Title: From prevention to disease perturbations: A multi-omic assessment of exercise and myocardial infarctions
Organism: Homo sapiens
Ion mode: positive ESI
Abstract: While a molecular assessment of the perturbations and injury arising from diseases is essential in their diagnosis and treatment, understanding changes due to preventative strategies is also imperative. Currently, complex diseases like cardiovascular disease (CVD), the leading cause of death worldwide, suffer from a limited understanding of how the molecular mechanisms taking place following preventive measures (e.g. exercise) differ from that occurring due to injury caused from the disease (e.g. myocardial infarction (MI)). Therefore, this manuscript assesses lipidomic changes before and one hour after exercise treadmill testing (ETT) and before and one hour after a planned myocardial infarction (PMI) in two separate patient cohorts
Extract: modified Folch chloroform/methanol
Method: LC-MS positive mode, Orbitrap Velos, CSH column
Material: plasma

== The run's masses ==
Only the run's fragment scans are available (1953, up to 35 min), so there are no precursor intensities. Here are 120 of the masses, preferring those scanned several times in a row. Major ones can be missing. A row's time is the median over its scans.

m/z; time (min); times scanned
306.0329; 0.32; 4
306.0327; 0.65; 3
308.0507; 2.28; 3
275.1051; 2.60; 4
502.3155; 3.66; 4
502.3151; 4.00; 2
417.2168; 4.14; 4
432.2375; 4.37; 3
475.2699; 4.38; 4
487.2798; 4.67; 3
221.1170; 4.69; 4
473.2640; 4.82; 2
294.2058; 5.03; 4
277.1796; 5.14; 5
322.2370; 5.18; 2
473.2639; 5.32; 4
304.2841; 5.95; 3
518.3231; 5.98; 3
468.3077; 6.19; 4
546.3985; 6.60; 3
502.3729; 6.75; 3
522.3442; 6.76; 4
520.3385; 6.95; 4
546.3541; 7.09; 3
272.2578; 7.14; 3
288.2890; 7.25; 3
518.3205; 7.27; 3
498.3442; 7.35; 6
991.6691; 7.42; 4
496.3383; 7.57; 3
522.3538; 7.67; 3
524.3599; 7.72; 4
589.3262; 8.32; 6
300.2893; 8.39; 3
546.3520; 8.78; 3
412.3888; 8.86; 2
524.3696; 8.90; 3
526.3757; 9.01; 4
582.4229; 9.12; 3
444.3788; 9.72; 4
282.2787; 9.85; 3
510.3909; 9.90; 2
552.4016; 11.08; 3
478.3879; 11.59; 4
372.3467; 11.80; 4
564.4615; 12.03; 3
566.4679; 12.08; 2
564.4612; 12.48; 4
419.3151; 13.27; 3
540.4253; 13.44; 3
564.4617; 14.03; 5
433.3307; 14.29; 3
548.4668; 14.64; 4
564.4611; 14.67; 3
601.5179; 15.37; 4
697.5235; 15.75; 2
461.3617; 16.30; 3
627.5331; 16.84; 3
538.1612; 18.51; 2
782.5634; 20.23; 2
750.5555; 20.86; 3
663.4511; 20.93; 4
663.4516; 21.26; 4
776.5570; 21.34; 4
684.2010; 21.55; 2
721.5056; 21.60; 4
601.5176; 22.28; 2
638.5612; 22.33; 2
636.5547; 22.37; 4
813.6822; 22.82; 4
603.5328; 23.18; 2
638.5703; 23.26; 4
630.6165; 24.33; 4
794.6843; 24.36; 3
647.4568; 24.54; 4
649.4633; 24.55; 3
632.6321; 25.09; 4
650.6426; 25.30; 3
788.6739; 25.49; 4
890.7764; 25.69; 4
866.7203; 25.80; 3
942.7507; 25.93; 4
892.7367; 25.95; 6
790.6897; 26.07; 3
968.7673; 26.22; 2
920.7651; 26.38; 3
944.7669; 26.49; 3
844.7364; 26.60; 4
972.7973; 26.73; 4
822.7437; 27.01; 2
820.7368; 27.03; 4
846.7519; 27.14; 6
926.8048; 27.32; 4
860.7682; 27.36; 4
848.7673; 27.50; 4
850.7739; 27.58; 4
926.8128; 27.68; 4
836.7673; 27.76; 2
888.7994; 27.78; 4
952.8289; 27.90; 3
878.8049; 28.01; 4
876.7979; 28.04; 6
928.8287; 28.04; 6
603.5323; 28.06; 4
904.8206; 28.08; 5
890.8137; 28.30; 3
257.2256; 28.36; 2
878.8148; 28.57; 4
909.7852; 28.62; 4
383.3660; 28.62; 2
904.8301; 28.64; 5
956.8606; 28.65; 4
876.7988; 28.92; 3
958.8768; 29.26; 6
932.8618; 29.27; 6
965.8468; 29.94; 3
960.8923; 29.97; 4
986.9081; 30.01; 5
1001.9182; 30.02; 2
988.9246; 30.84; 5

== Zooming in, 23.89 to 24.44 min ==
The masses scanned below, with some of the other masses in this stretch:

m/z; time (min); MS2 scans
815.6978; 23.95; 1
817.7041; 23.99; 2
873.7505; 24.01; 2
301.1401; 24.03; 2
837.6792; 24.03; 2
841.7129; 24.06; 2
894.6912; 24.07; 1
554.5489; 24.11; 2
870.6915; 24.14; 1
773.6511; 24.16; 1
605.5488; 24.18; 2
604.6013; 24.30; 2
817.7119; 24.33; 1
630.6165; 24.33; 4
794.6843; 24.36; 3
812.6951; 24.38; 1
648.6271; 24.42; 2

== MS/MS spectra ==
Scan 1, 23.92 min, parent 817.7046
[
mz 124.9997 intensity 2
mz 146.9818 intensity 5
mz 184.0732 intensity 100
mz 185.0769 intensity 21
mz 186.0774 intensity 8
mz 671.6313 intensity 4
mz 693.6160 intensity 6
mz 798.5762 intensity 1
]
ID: Tentative composition C47H96N2O6P+. What was isolated is the M+2 isotope of that ion. (p = 0.66)

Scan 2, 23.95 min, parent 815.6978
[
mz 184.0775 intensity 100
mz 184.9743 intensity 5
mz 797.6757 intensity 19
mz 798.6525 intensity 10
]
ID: Ion formula C47H96N2O6P+; adduct and structure open.

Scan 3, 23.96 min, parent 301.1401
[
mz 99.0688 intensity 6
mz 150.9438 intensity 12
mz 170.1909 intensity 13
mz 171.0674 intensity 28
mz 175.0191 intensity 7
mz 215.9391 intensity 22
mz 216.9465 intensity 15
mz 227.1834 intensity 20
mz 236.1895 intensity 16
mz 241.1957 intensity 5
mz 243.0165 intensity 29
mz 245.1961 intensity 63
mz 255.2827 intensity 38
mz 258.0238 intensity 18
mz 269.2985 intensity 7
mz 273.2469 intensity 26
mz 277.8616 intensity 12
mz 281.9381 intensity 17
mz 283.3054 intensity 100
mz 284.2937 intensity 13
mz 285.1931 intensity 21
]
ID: Tentative composition C16H22NaO4+. This scan alone may not settle the call.

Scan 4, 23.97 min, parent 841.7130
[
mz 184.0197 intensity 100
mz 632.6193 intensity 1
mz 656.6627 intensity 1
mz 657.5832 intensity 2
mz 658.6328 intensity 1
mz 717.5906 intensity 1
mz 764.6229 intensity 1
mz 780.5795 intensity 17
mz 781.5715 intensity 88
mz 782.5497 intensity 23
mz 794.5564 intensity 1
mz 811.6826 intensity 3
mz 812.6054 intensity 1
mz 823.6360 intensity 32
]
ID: Ion formula C49H98N2O6P+; adduct and structure open. This scan alone may not settle the call. Some main peaks are unassigned, so the spectrum may be mixed.

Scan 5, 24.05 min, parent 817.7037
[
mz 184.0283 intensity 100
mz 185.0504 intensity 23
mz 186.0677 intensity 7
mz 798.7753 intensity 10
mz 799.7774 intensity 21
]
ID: Tentatively the lipid SM 42:1;O2 (C47H95N2O6P, [M+H]+). What was isolated is the M+2 isotope of that ion. (p = 0.57)

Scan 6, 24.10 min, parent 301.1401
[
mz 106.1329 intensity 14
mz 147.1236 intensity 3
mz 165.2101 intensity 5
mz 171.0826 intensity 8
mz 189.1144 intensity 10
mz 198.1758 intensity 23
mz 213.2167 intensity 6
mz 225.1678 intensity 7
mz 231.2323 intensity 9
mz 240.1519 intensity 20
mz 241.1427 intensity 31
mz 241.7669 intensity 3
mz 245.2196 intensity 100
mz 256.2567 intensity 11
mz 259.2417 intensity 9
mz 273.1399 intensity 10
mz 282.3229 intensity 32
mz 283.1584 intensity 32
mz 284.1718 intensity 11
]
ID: Tentative composition C16H22NaO4+. This scan alone may not settle the call.

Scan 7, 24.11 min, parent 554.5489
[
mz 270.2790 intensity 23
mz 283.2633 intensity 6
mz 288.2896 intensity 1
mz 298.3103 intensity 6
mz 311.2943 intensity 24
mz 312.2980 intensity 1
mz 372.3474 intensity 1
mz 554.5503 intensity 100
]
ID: Tentative composition C35H72NO3+. This scan alone may not settle the call. (p = 0.89).
Assigned peaks: 554.5503 C35H72NO3+ (precursor); 311.2943 C20H39O2+; 298.3103 C19H40NO+; 283.2633 C18H35O2+; 270.2790 C17H36NO+

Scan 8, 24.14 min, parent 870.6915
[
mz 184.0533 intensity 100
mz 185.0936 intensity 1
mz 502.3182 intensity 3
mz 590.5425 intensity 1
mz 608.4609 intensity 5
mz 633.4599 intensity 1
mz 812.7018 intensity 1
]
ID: Tentative composition C50H97NO8P+.

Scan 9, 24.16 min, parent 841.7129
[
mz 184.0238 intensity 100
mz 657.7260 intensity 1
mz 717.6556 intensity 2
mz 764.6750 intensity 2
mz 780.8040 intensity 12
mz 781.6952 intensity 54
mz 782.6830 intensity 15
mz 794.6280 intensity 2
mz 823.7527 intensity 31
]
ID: Tentative composition C49H98N2O6P+. This scan alone may not settle the call.

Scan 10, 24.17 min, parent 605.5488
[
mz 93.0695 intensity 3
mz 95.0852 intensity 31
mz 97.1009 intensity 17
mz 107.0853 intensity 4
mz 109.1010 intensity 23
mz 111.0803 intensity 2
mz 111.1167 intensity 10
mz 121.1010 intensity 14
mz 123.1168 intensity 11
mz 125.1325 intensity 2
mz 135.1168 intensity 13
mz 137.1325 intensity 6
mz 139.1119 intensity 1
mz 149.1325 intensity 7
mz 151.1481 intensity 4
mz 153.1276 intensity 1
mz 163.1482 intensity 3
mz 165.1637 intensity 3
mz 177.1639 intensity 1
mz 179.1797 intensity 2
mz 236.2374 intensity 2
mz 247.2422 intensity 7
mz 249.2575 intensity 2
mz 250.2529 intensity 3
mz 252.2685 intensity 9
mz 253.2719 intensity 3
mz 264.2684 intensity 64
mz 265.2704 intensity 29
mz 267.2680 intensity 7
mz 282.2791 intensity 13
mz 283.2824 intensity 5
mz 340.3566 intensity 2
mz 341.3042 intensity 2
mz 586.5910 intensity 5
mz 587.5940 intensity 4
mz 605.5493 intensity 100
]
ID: Tentative composition C39H73O4+. This scan alone may not settle the call. (p = 0.75).
Assigned peaks: 605.5493 C39H73O4+ (precursor); 267.2680 C18H35O+; 247.2422 C18H31+; 165.1637 C12H21+; 163.1482 C12H19+; 151.1481 C11H19+; 149.1325 C11H17+; 137.1325 C10H17+; 135.1168 C10H15+; 123.1168 C9H15+; 121.1010 C9H13+; 111.1167 C8H15+; 109.1010 C8H13+; 107.0853 C8H11+; 97.1009 C7H13+; 95.0852 C7H11+; 93.0695 C7H9+

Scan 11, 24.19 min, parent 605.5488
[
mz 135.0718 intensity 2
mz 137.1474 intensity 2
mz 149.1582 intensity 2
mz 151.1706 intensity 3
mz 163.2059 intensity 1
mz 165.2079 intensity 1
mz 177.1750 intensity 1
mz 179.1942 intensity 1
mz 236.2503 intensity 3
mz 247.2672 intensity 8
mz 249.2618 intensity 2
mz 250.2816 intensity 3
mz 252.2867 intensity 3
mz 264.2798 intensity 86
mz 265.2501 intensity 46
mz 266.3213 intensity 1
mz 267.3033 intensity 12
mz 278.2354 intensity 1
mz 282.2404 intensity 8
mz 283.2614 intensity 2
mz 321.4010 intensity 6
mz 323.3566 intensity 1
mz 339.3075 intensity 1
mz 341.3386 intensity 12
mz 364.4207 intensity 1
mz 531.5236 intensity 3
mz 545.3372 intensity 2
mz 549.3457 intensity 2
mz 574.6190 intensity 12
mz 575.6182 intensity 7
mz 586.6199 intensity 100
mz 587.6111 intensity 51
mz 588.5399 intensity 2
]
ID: Ion formula C39H73O4+; adduct and structure open. This scan alone may not settle the call.

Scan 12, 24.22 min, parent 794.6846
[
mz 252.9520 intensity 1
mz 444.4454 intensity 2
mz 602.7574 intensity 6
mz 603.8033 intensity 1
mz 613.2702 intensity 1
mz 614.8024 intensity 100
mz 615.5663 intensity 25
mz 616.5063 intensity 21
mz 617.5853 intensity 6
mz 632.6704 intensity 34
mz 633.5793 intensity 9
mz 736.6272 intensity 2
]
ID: Ion formula C48H92NO7+; adduct and structure open. This scan alone may not settle the call. Some main peaks are unassigned, so the spectrum may be mixed.

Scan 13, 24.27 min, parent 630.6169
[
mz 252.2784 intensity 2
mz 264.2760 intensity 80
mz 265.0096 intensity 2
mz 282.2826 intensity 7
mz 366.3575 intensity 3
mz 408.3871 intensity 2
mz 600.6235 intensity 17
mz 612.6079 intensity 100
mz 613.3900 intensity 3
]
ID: Ion C42H80NO2+, likely [M+H-H2O]+ of C42H81NO3; structure open. This scan alone may not settle the call. (p = 0.75).
Assigned peaks: 612.6079 C42H78NO+ (H2O lost)

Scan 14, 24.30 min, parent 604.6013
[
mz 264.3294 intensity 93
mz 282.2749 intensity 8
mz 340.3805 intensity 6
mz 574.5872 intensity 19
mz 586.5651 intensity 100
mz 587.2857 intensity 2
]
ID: Tentative composition C40H78NO2+. This scan alone may not settle the call.

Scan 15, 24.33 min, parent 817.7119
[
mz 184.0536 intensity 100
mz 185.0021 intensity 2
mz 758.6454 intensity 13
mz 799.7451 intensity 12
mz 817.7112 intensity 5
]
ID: Tentative composition C47H98N2O6P+. This scan alone may not settle the call.

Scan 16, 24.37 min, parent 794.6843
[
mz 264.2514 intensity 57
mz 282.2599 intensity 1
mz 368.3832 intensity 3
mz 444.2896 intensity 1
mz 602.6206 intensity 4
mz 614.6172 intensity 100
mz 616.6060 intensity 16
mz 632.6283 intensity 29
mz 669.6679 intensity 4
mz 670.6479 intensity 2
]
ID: Tentative composition C48H92NO7+. This scan alone may not settle the call.

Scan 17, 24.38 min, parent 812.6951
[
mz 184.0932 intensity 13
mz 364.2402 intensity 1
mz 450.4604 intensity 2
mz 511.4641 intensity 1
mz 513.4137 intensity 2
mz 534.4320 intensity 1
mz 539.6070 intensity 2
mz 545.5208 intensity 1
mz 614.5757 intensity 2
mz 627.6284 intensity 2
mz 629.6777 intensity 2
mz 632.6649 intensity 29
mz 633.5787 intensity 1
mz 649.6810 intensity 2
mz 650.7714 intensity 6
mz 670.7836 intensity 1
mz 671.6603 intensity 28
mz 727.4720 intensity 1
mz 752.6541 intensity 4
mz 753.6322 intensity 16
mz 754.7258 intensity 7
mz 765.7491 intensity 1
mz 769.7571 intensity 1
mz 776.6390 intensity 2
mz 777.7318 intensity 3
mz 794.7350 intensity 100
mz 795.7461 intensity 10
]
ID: Tentative composition C48H94NO8+. Some main peaks are unassigned, so the spectrum may be mixed.

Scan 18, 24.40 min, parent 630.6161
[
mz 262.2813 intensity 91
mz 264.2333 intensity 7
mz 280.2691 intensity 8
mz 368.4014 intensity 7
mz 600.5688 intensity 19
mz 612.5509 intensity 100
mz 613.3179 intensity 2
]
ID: Tentative composition C42H80NO2+. Some main peaks are unassigned, so the spectrum may be mixed.

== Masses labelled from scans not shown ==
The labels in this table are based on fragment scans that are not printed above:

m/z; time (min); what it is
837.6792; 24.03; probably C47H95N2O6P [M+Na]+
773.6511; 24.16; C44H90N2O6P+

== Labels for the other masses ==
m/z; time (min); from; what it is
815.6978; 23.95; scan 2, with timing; probably [M+H]+ of the molecule that gives 837.6792 (C47H95N2O6P)
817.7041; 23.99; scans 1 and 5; perhaps an isotope peak of C47H96N2O6P+
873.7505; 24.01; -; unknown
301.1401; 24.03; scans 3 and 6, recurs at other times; tentatively C16H22NaO4+ (perhaps background, or a peak's tail)
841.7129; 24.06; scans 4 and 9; probably C49H98N2O6P+ (the spectrum may be mixed)
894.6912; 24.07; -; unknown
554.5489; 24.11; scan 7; tentatively C35H72NO3+
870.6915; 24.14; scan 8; tentatively C50H97NO8P+
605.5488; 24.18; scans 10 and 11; tentatively C39H73O4+
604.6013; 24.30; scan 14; tentatively C40H78NO2+
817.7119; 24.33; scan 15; tentatively C47H98N2O6P+
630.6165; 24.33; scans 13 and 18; probably C42H81NO3 [M+H-H2O]+
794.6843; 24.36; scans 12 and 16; probably C48H92NO7+ (the spectrum may be mixed)
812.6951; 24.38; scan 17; tentatively C48H94NO8+ (the spectrum may be mixed)
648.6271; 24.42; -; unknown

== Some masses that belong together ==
- At 24.03 min, 2 masses probably come from one molecule, C47H95N2O6P: 837.6792 [M+Na]+ and 815.6978 [M+H]+.